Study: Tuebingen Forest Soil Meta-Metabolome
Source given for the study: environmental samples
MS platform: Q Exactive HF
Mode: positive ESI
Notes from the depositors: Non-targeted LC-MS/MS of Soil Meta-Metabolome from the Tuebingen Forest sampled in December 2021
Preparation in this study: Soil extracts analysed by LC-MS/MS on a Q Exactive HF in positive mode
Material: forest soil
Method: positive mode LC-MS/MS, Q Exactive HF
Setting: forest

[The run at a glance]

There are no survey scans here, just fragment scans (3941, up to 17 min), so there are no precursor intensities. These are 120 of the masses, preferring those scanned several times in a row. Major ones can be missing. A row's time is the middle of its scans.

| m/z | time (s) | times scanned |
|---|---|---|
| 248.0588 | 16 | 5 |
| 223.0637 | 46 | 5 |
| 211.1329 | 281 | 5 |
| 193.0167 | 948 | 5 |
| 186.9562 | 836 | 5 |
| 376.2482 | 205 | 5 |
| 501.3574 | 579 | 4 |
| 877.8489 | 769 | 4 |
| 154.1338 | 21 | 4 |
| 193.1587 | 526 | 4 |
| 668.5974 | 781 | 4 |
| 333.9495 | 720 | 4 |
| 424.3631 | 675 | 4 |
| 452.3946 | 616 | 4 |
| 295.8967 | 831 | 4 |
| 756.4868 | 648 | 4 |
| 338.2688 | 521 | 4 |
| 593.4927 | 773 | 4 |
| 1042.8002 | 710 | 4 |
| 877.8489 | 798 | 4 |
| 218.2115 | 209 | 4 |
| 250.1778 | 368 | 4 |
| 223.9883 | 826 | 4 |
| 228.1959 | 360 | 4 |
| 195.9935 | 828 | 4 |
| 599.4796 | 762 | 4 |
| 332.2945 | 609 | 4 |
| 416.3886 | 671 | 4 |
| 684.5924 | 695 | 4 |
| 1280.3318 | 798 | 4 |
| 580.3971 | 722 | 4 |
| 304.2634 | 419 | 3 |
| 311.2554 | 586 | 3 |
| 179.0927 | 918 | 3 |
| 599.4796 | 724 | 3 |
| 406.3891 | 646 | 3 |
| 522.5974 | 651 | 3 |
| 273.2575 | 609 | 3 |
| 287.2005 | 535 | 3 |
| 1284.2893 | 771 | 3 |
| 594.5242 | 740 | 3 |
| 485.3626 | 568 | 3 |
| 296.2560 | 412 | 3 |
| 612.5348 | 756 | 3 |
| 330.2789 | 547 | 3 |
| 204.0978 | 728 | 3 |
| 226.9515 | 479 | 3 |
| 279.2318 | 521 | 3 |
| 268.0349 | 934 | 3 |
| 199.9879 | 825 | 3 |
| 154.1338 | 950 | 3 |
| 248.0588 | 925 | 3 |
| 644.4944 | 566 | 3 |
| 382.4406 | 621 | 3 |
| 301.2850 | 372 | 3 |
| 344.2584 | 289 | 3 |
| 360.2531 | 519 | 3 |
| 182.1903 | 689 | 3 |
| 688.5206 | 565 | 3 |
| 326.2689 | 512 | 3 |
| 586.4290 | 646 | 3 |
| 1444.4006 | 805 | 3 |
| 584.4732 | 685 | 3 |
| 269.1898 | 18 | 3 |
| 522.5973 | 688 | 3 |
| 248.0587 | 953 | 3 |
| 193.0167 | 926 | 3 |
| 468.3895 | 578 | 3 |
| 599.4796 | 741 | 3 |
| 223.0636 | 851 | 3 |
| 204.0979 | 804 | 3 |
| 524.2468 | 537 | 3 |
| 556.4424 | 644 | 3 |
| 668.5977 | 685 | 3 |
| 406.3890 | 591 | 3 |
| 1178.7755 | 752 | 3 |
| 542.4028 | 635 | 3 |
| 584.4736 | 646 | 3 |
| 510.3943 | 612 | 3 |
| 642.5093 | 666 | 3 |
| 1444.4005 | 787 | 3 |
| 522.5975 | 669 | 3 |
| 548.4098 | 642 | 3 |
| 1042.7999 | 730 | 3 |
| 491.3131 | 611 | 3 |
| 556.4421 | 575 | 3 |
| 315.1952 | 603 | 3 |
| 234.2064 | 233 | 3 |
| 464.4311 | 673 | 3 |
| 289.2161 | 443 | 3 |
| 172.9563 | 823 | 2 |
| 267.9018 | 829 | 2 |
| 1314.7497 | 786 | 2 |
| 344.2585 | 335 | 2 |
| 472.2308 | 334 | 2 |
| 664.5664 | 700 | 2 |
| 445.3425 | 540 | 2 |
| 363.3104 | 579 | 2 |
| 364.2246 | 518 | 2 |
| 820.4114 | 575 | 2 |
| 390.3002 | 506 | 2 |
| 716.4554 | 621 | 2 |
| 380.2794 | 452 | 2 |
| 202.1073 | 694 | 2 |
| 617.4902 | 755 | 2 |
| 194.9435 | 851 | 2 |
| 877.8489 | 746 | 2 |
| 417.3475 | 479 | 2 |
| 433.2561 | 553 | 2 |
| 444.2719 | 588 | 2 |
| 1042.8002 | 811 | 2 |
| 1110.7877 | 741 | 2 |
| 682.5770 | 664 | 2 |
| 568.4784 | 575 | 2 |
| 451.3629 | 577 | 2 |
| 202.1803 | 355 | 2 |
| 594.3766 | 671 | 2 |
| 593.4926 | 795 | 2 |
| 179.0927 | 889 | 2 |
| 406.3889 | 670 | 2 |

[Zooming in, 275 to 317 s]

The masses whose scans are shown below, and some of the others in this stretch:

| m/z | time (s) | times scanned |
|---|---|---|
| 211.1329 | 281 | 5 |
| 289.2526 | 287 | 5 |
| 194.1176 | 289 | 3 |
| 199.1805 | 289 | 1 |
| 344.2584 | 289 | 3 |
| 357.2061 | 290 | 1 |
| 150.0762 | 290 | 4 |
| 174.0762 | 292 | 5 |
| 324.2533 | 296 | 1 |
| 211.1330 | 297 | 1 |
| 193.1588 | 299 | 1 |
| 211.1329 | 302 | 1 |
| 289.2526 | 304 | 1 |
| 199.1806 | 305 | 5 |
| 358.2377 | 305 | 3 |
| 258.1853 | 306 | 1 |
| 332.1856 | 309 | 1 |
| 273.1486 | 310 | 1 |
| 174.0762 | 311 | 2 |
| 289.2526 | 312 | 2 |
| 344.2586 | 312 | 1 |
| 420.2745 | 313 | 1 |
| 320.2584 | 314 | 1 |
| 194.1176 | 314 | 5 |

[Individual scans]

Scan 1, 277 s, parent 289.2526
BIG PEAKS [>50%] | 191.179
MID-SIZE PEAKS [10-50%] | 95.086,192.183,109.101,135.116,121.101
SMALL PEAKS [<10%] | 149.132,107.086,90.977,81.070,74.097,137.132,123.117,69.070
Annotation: The ion is C20H33O+. (p = 1.00).
Annotated peaks: 191.179 C14H23+ (C6H10O lost); 149.132 C11H17+ (C9H16O lost); 137.132 C10H17+ (C10H16O lost); 135.116 C10H15+ (C10H18O lost); 123.117 C9H15+ (C11H18O lost); 121.101 C9H13+ (C11H20O lost); 109.101 C8H13+ (C12H20O lost); 107.086 C8H11+ (C12H22O lost); 95.086 C7H11+ (C13H22O lost); 81.070 C6H9+; 69.070 C5H9+

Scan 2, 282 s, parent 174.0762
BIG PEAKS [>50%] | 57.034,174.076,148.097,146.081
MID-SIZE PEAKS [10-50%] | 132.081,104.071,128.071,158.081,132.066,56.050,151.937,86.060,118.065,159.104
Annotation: The ion is C7H12NO4+. (p = 0.98).
Annotated peaks: 174.076 precursor; 146.081 C6H12NO3+ (CO lost); 132.066 C5H10NO3+ (C2H2O lost); 128.071 C6H10NO2+ (CH2O2 lost); 104.071 C4H10NO2+ (C3H2O2 lost); 86.060 C4H8NO+ (C3H4O3 lost); 57.034 C3H5O+ (C4H7NO3 lost); 56.050 C3H6N+ (C4H6O4 lost)

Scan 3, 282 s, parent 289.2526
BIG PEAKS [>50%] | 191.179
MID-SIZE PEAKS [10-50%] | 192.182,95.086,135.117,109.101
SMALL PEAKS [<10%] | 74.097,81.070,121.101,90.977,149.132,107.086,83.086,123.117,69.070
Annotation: The ion is C20H33O+. (p = 1.00).
Annotated peaks: 191.179 C14H23+ (C6H10O lost); 149.132 C11H17+ (C9H16O lost); 135.117 C10H15+ (C10H18O lost); 123.117 C9H15+ (C11H18O lost); 121.101 C9H13+ (C11H20O lost); 109.101 C8H13+ (C12H20O lost); 107.086 C8H11+ (C12H22O lost); 95.086 C7H11+ (C13H22O lost); 83.086 C6H11+; 81.070 C6H9+; 69.070 C5H9+

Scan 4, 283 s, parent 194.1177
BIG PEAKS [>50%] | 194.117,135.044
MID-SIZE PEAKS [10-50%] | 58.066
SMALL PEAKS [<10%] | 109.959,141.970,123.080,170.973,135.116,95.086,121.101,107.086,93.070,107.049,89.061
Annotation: The ion is C11H16NO2+. (p = 0.96).
Annotated peaks: 194.117 precursor; 135.116 C10H15+ (CHNO2 lost); 135.044 C8H7O2+ (C3H9N lost); 123.080 C8H11O+ (C3H5NO lost); 121.101 C9H13+ (C2H3NO2 lost); 107.086 C8H11+ (C3H5NO2 lost); 107.049 C7H7O+ (C4H9NO lost); 95.086 C7H11+ (C4H5NO2 lost); 93.070 C7H9+ (C4H7NO2 lost); 58.066 C3H8N+ (C8H8O2 lost)

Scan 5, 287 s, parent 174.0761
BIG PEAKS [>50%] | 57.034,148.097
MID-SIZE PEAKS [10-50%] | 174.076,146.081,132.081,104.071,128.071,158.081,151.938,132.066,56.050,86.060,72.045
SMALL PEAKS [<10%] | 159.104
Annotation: The ion is C7H12NO4+. (p = 0.98).
Annotated peaks: 174.076 precursor; 146.081 C6H12NO3+ (CO lost); 132.066 C5H10NO3+ (C2H2O lost); 128.071 C6H10NO2+ (CH2O2 lost); 104.071 C4H10NO2+ (C3H2O2 lost); 86.060 C4H8NO+ (C3H4O3 lost); 72.045 C3H6NO+ (C4H6O3 lost); 57.034 C3H5O+ (C4H7NO3 lost); 56.050 C3H6N+ (C4H6O4 lost)

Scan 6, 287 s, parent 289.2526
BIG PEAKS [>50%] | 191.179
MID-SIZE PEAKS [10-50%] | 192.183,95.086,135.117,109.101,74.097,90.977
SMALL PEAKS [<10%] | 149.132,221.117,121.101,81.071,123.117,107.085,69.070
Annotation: The ion is C20H33O+. (p = 1.00).
Annotated peaks: 191.179 C14H23+ (C6H10O lost); 149.132 C11H17+ (C9H16O lost); 135.117 C10H15+ (C10H18O lost); 123.117 C9H15+ (C11H18O lost); 121.101 C9H13+ (C11H20O lost); 109.101 C8H13+ (C12H20O lost); 107.085 C8H11+ (C12H22O lost); 95.086 C7H11+ (C13H22O lost); 81.071 C6H9+; 69.070 C5H9+

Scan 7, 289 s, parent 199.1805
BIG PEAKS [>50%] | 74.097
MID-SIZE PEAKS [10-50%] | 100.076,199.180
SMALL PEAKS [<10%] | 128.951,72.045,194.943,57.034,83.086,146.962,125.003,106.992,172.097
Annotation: C11H23N2O+; most likely C11H22N2O as [M+H]+. No structure assigned. (p = 0.97). Class: Organic carbonic acids and derivatives.
Ranked candidates for C11H22N2O [M+H]+: 3-cyclohexyl-1,1-diethylurea, CCN(CC)C(=O)NC1CCCCC1, p=0.45; not listed, p=0.55
Annotated peaks: 199.180 precursor; 100.076 C5H10NO+ (C6H13N lost); 83.086 C6H11+ (C5H12N2O lost); 74.097 C4H12N+ (C7H11NO lost); 72.045 C3H6NO+ (C8H17N lost); 57.034 C3H5O+ (C8H18N2 lost)

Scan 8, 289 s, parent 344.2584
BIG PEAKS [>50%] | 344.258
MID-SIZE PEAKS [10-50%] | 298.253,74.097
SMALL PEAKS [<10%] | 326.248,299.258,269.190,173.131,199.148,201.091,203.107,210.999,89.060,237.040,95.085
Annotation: C22H34NO2+; most likely C22H33NO2 as [M+H]+. No structure assigned. (p = 0.85).
Annotated peaks: 344.258 precursor; 326.248 C22H32NO+ (H2O lost); 298.253 C21H32N+ (CH2O2 lost); 269.190 C19H25O+ (C3H9NO lost); 203.107 C13H15O2+ (C9H19N lost); 201.091 C13H13O2+ (C9H21N lost); 199.148 C15H19+ (C7H15NO2 lost); 95.085 C7H11+; 74.097 C4H12N+

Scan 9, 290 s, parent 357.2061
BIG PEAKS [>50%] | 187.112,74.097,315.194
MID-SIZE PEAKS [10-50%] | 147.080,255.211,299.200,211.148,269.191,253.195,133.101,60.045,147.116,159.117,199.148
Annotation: The ion is C22H29O4+. (p = 0.96). Class: Prenol lipids.
Annotated peaks: 269.191 C19H25O+ (C3H4O3 lost); 255.211 C19H27+ (C3H2O4 lost); 253.195 C19H25+ (C3H4O4 lost); 211.148 C16H19+ (C6H10O4 lost); 199.148 C15H19+ (C7H10O4 lost); 187.112 C13H15O+ (C9H14O3 lost); 159.117 C12H15+ (C10H14O4 lost); 147.116 C11H15+; 147.080 C10H11O+; 133.101 C10H13+

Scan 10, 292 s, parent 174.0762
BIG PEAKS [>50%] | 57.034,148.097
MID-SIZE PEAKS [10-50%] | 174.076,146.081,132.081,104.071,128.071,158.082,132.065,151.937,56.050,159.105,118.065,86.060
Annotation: The ion is C7H12NO4+. (p = 0.98).
Annotated peaks: 174.076 precursor; 146.081 C6H12NO3+ (CO lost); 132.065 C5H10NO3+ (C2H2O lost); 128.071 C6H10NO2+ (CH2O2 lost); 104.071 C4H10NO2+ (C3H2O2 lost); 86.060 C4H8NO+ (C3H4O3 lost); 57.034 C3H5O+ (C4H7NO3 lost); 56.050 C3H6N+ (C4H6O4 lost)

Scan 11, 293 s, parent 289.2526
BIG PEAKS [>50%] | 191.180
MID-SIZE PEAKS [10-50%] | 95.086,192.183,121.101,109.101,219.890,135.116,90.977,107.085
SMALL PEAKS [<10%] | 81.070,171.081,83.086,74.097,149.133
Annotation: The ion is C20H33O+. (p = 1.00).
Annotated peaks: 191.180 C14H23+ (C6H10O lost); 149.133 C11H17+ (C9H16O lost); 135.116 C10H15+ (C10H18O lost); 121.101 C9H13+ (C11H20O lost); 109.101 C8H13+ (C12H20O lost); 107.085 C8H11+ (C12H22O lost); 95.086 C7H11+ (C13H22O lost); 83.086 C6H11+; 81.070 C6H9+

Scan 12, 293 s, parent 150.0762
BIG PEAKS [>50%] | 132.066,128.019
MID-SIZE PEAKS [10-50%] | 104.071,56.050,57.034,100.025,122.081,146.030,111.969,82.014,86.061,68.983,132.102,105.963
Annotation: C5H12NO4+; most likely C5H11NO4 as [M+H]+. No structure assigned. (p = 0.94).
Annotated peaks: 132.066 C5H10NO3+ (H2O lost); 122.081 C4H12NO3+ (CO lost); 104.071 C4H10NO2+ (CH2O2 lost); 86.061 C4H8NO+ (CH2O2 + H2O lost); 57.034 C3H5O+ (C2H7NO3 lost); 56.050 C3H6N+ (C2H6O4 lost)

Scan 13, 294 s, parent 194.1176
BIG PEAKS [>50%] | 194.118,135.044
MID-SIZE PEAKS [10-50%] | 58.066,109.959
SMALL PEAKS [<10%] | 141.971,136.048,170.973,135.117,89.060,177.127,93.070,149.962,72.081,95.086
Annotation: The ion is C11H16NO2+. (p = 0.96).
Annotated peaks: 194.118 precursor; 135.117 C10H15+ (CHNO2 lost); 135.044 C8H7O2+ (C3H9N lost); 95.086 C7H11+ (C4H5NO2 lost); 93.070 C7H9+ (C4H7NO2 lost); 72.081 C4H10N+ (C7H6O2 lost); 58.066 C3H8N+ (C8H8O2 lost)

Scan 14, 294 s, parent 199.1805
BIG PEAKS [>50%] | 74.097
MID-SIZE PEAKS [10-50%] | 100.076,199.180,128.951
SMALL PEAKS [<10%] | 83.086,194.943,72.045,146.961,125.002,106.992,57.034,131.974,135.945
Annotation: C11H23N2O+; most likely C11H22N2O as [M+H]+. No structure assigned. (p = 0.97). Class: Organic carbonic acids and derivatives.
Ranked candidates for C11H22N2O [M+H]+: 3-cyclohexyl-1,1-diethylurea, CCN(CC)C(=O)NC1CCCCC1, p=0.45; not listed, p=0.55
Annotated peaks: 199.180 precursor; 100.076 C5H10NO+ (C6H13N lost); 83.086 C6H11+ (C5H12N2O lost); 74.097 C4H12N+ (C7H11NO lost); 72.045 C3H6NO+ (C8H17N lost); 57.034 C3H5O+ (C8H18N2 lost)

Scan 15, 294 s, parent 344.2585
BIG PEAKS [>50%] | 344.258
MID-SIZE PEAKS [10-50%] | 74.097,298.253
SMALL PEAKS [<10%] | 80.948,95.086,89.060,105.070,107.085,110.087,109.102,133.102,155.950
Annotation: The ion is C22H34NO2+. (p = 0.96).
Annotated peaks: 344.258 precursor; 298.253 C21H32N+ (CH2O2 lost); 133.102 C10H13+; 109.102 C8H13+; 107.085 C8H11+; 105.070 C8H9+; 95.086 C7H11+; 74.097 C4H12N+

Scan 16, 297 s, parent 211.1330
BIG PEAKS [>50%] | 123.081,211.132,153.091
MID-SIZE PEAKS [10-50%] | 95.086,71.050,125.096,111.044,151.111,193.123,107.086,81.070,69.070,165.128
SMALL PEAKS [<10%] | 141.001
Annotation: The ion is C12H19O3+. (p = 1.00).
Annotated peaks: 211.132 precursor; 193.123 C12H17O2+ (H2O lost); 165.128 C11H17O+ (CH2O2 lost); 153.091 C9H13O2+ (C3H6O lost); 151.111 C10H15O+ (C2H4O2 lost); 125.096 C8H13O+ (C4H6O2 lost); 123.081 C8H11O+ (C4H8O2 lost); 111.044 C6H7O2+ (C6H12O lost); 107.086 C8H11+ (C4H8O3 lost); 95.086 C7H11+ (C5H8O3 lost); 81.070 C6H9+ (C6H10O3 lost); 71.050 C4H7O+ (C8H12O2 lost); 69.070 C5H9+ (C7H10O3 lost)

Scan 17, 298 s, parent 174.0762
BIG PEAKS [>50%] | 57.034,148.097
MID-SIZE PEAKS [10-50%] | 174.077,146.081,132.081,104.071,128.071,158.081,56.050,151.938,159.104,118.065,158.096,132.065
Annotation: The ion is C7H12NO4+. (p = 0.98).
Annotated peaks: 174.077 precursor; 146.081 C6H12NO3+ (CO lost); 132.065 C5H10NO3+ (C2H2O lost); 128.071 C6H10NO2+ (CH2O2 lost); 104.071 C4H10NO2+ (C3H2O2 lost); 57.034 C3H5O+ (C4H7NO3 lost); 56.050 C3H6N+ (C4H6O4 lost)

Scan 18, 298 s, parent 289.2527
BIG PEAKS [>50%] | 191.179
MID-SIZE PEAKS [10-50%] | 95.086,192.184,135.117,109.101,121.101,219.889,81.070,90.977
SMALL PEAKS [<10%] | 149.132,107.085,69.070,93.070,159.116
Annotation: The ion is C20H33O+. (p = 1.00).
Annotated peaks: 191.179 C14H23+ (C6H10O lost); 159.116 C12H15+ (C8H18O lost); 149.132 C11H17+ (C9H16O lost); 135.117 C10H15+ (C10H18O lost); 121.101 C9H13+ (C11H20O lost); 109.101 C8H13+ (C12H20O lost); 107.085 C8H11+ (C12H22O lost); 95.086 C7H11+ (C13H22O lost); 93.070 C7H9+ (C13H24O lost); 81.070 C6H9+; 69.070 C5H9+

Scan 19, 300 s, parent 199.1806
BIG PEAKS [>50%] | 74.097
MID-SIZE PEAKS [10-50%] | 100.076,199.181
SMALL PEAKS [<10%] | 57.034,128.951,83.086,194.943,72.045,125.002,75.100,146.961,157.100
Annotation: C11H23N2O+; most likely C11H22N2O as [M+H]+. No structure assigned. (p = 0.98).
Ranked candidates for C11H22N2O [M+H]+: 3-cyclohexyl-1,1-diethylurea, CCN(CC)C(=O)NC1CCCCC1, p=0.45; not listed, p=0.55
Annotated peaks: 199.181 precursor; 100.076 C5H10NO+ (C6H13N lost); 83.086 C6H11+ (C5H12N2O lost); 74.097 C4H12N+ (C7H11NO lost); 72.045 C3H6NO+ (C8H17N lost); 57.034 C3H5O+ (C8H18N2 lost)

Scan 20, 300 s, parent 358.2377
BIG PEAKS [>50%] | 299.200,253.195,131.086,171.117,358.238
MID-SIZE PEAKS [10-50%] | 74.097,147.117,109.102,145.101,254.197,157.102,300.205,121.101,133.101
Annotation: C22H32NO3+; most likely C22H31NO3 as [M+H]+. No structure assigned. (p = 0.82). Class: Prenol lipids.
Annotated peaks: 358.238 precursor; 299.200 C20H27O2+ (C2H5NO lost); 253.195 C19H25+ (C3H7NO3 lost); 171.117 C13H15+ (C9H17NO3 lost); 157.102 C12H13+; 147.117 C11H15+; 145.101 C11H13+; 133.101 C10H13+; 131.086 C10H11+; 121.101 C9H13+; 109.102 C8H13+; 74.097 C4H12N+

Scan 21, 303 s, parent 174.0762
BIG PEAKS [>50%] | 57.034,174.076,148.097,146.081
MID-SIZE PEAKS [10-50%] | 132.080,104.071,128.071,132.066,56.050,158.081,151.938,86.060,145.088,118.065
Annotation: The ion is C7H12NO4+. (p = 0.98).
Annotated peaks: 174.076 precursor; 146.081 C6H12NO3+ (CO lost); 132.066 C5H10NO3+ (C2H2O lost); 128.071 C6H10NO2+ (CH2O2 lost); 104.071 C4H10NO2+ (C3H2O2 lost); 86.060 C4H8NO+ (C3H4O3 lost); 57.034 C3H5O+ (C4H7NO3 lost); 56.050 C3H6N+ (C4H6O4 lost)

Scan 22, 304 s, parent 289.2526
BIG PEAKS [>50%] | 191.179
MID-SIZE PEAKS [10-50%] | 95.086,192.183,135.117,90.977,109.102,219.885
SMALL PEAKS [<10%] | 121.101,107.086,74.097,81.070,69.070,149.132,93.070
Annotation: The ion is C20H33O+. (p = 1.00).
Annotated peaks: 191.179 C14H23+ (C6H10O lost); 149.132 C11H17+ (C9H16O lost); 135.117 C10H15+ (C10H18O lost); 121.101 C9H13+ (C11H20O lost); 109.102 C8H13+ (C12H20O lost); 107.086 C8H11+ (C12H22O lost); 95.086 C7H11+ (C13H22O lost); 93.070 C7H9+ (C13H24O lost); 81.070 C6H9+; 69.070 C5H9+

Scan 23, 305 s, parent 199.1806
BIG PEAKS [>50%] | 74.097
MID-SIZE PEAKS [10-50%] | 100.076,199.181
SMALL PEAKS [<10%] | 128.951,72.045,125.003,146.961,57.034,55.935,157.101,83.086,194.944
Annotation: C11H23N2O+; most likely C11H22N2O as [M+H]+. No structure assigned. (p = 0.98). Class: Organic carbonic acids and derivatives.
Ranked candidates for C11H22N2O [M+H]+: 3-cyclohexyl-1,1-diethylurea, CCN(CC)C(=O)NC1CCCCC1, p=0.45; not listed, p=0.55
Annotated peaks: 199.181 precursor; 100.076 C5H10NO+ (C6H13N lost); 83.086 C6H11+ (C5H12N2O lost); 74.097 C4H12N+ (C7H11NO lost); 72.045 C3H6NO+ (C8H17N lost); 57.034 C3H5O+ (C8H18N2 lost)

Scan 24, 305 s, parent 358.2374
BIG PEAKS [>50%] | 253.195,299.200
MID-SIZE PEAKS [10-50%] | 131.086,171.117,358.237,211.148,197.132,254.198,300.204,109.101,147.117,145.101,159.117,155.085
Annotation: The ion is C22H32NO3+. (p = 0.99).
Annotated peaks: 358.237 precursor; 299.200 C20H27O2+ (C2H5NO lost); 253.195 C19H25+ (C3H7NO3 lost); 211.148 C16H19+ (C6H13NO3 lost); 197.132 C15H17+ (C7H15NO3 lost); 171.117 C13H15+ (C9H17NO3 lost); 159.117 C12H15+ (C10H17NO3 lost); 155.085 C12H11+; 147.117 C11H15+; 145.101 C11H13+; 131.086 C10H11+; 109.101 C8H13+

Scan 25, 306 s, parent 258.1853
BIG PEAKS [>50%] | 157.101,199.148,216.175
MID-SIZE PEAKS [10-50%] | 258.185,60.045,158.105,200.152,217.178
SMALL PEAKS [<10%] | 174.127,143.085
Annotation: The ion is C17H24NO+. (p = 0.93).
Annotated peaks: 258.185 precursor; 216.175 C15H22N+ (C2H2O lost); 199.148 C15H19+ (C2H5NO lost); 174.127 C12H16N+ (C5H8O lost); 157.101 C12H13+ (C5H11NO lost); 143.085 C11H11+ (C6H13NO lost); 60.045 C2H6NO+ (C15H18 lost)

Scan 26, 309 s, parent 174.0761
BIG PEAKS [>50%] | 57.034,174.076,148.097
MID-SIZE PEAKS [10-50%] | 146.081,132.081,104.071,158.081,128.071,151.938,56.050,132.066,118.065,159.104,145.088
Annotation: The ion is C7H12NO4+. (p = 0.98).
Annotated peaks: 174.076 precursor; 146.081 C6H12NO3+ (CO lost); 132.066 C5H10NO3+ (C2H2O lost); 128.071 C6H10NO2+ (CH2O2 lost); 104.071 C4H10NO2+ (C3H2O2 lost); 57.034 C3H5O+ (C4H7NO3 lost); 56.050 C3H6N+ (C4H6O4 lost)

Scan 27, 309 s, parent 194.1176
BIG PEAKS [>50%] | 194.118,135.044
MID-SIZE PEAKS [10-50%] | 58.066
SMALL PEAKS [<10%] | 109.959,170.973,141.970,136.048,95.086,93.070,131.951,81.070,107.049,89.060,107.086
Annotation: The ion is C11H16NO2+. (p = 1.00).
Annotated peaks: 194.118 precursor; 135.044 C8H7O2+ (C3H9N lost); 107.086 C8H11+ (C3H5NO2 lost); 107.049 C7H7O+ (C4H9NO lost); 95.086 C7H11+ (C4H5NO2 lost); 93.070 C7H9+ (C4H7NO2 lost); 81.070 C6H9+ (C5H7NO2 lost); 58.066 C3H8N+ (C8H8O2 lost)

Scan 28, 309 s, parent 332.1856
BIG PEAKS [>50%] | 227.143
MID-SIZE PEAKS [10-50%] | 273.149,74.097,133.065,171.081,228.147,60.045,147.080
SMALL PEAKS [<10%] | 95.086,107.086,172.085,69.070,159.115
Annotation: The ion is C19H26NO4+. (p = 0.99).
Annotated peaks: 273.149 C17H21O3+ (C2H5NO lost); 227.143 C16H19O+ (C3H7NO3 lost); 171.081 C12H11O+ (C7H15NO3 lost); 147.080 C10H11O+ (C9H15NO3 lost); 133.065 C9H9O+ (C10H17NO3 lost); 107.086 C8H11+; 95.086 C7H11+; 69.070 C5H9+

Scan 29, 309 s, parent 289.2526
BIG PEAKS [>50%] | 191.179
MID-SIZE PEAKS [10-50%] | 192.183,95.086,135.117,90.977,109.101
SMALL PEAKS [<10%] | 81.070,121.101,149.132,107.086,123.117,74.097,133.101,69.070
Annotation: The ion is C20H33O+. (p = 1.00).
Annotated peaks: 191.179 C14H23+ (C6H10O lost); 149.132 C11H17+ (C9H16O lost); 135.117 C10H15+ (C10H18O lost); 133.101 C10H13+ (C10H20O lost); 123.117 C9H15+ (C11H18O lost); 121.101 C9H13+ (C11H20O lost); 109.101 C8H13+ (C12H20O lost); 107.086 C8H11+ (C12H22O lost); 95.086 C7H11+ (C13H22O lost); 81.070 C6H9+; 69.070 C5H9+

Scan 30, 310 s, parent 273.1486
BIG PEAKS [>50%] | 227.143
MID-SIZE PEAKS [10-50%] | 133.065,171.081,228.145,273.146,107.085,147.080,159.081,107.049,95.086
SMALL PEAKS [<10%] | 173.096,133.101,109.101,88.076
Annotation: The ion is C17H21O3+. (p = 1.00).
Annotated peaks: 273.146 precursor; 227.143 C16H19O+ (CH2O2 lost); 173.096 C12H13O+ (C5H8O2 lost); 171.081 C12H11O+ (C5H10O2 lost); 159.081 C11H11O+ (C6H10O2 lost); 147.080 C10H11O+ (C7H10O2 lost); 133.101 C10H13+ (C7H8O3 lost); 133.065 C9H9O+ (C8H12O2 lost); 109.101 C8H13+ (C9H8O3 lost); 107.085 C8H11+ (C9H10O3 lost); 107.049 C7H7O+ (C10H14O2 lost); 95.086 C7H11+ (C10H10O3 lost)

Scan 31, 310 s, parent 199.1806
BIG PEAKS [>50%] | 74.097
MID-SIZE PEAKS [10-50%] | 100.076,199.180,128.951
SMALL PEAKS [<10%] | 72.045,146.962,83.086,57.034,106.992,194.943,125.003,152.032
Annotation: C11H23N2O+; most likely C11H22N2O as [M+H]+. No structure assigned. (p = 0.97). Class: Organic carbonic acids and derivatives.
Ranked candidates for C11H22N2O [M+H]+: 3-cyclohexyl-1,1-diethylurea, CCN(CC)C(=O)NC1CCCCC1, p=0.45; not listed, p=0.55
Annotated peaks: 199.180 precursor; 100.076 C5H10NO+ (C6H13N lost); 83.086 C6H11+ (C5H12N2O lost); 74.097 C4H12N+ (C7H11NO lost); 72.045 C3H6NO+ (C8H17N lost); 57.034 C3H5O+ (C8H18N2 lost)

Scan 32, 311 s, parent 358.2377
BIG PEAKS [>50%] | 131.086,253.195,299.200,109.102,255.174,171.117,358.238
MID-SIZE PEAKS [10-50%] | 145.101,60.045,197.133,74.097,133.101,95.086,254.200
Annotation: C22H32NO3+; most likely C22H31NO3 as [M+H]+. No structure assigned. (p = 0.80).
Annotated peaks: 358.238 precursor; 299.200 C20H27O2+ (C2H5NO lost); 255.174 C18H23O+ (C4H9NO2 lost); 253.195 C19H25+ (C3H7NO3 lost); 197.133 C15H17+ (C7H15NO3 lost); 171.117 C13H15+ (C9H17NO3 lost); 145.101 C11H13+; 133.101 C10H13+; 131.086 C10H11+; 109.102 C8H13+; 95.086 C7H11+; 74.097 C4H12N+; 60.045 C2H6NO+

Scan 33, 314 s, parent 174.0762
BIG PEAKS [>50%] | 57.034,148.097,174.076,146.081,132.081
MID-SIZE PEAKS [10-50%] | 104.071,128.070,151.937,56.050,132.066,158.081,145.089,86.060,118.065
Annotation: The ion is C7H12NO4+. (p = 0.98).
Annotated peaks: 174.076 precursor; 146.081 C6H12NO3+ (CO lost); 132.066 C5H10NO3+ (C2H2O lost); 128.070 C6H10NO2+ (CH2O2 lost); 104.071 C4H10NO2+ (C3H2O2 lost); 86.060 C4H8NO+ (C3H4O3 lost); 57.034 C3H5O+ (C4H7NO3 lost); 56.050 C3H6N+ (C4H6O4 lost)

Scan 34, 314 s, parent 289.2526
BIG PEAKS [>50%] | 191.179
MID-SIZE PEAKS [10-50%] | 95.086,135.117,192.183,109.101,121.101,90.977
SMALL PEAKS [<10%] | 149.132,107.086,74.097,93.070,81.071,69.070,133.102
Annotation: The ion is C20H33O+. (p = 1.00).
Annotated peaks: 191.179 C14H23+ (C6H10O lost); 149.132 C11H17+ (C9H16O lost); 135.117 C10H15+ (C10H18O lost); 133.102 C10H13+ (C10H20O lost); 121.101 C9H13+ (C11H20O lost); 109.101 C8H13+ (C12H20O lost); 107.086 C8H11+ (C12H22O lost); 95.086 C7H11+ (C13H22O lost); 93.070 C7H9+ (C13H24O lost); 81.071 C6H9+; 69.070 C5H9+

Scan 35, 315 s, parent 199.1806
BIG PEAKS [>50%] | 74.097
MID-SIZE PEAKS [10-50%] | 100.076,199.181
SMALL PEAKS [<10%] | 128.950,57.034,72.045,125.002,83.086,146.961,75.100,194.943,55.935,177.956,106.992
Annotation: C11H23N2O+; most likely C11H22N2O as [M+H]+. No structure assigned. (p = 0.97). Class: Organic carbonic acids and derivatives.
Ranked candidates for C11H22N2O [M+H]+: 3-cyclohexyl-1,1-diethylurea, CCN(CC)C(=O)NC1CCCCC1, p=0.45; not listed, p=0.55
Annotated peaks: 199.181 precursor; 100.076 C5H10NO+ (C6H13N lost); 83.086 C6H11+ (C5H12N2O lost); 74.097 C4H12N+ (C7H11NO lost); 72.045 C3H6NO+ (C8H17N lost); 57.034 C3H5O+ (C8H18N2 lost)

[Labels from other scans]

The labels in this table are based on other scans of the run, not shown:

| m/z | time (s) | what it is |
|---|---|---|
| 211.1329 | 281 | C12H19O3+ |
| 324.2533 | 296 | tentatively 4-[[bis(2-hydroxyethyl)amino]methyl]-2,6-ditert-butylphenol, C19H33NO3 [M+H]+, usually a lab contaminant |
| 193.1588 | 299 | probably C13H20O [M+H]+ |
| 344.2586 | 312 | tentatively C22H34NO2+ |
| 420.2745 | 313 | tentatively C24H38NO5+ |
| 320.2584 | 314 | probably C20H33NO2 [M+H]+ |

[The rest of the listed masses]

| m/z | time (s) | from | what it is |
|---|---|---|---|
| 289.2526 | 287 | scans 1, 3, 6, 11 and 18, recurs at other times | C20H33O+ (perhaps background, or a peak's tail) |
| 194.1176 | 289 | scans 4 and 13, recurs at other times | C11H16NO2+ (perhaps background, or a peak's tail) |
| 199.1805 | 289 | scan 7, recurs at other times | probably C11H22N2O [M+H]+ (perhaps background, or a peak's tail) |
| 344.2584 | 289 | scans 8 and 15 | probably C22H33NO2 [M+H]+ |
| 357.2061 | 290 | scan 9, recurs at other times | C22H29O4+ (perhaps background, or a peak's tail) |
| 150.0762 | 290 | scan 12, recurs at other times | probably C5H11NO4 [M+H]+ (perhaps background, or a peak's tail) |
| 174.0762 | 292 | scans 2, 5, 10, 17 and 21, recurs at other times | C7H12NO4+ (perhaps background, or a peak's tail) |
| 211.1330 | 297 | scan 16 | C12H19O3+ |
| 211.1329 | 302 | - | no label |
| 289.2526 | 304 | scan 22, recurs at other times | C20H33O+ (perhaps background, or a peak's tail) |
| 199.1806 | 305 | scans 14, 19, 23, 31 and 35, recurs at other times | probably C11H22N2O [M+H]+ (perhaps background, or a peak's tail) |
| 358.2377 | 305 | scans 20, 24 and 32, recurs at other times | probably C22H31NO3 [M+H]+ (perhaps background, or a peak's tail) |
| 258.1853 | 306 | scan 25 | C17H24NO+ |
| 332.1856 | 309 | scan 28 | C19H26NO4+ |
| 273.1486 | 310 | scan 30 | C17H21O3+ |
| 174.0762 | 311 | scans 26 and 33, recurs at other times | C7H12NO4+ (perhaps background, or a peak's tail) |
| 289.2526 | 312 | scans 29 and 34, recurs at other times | C20H33O+ (perhaps background, or a peak's tail) |
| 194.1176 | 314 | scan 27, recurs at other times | C11H16NO2+ (perhaps background, or a peak's tail) |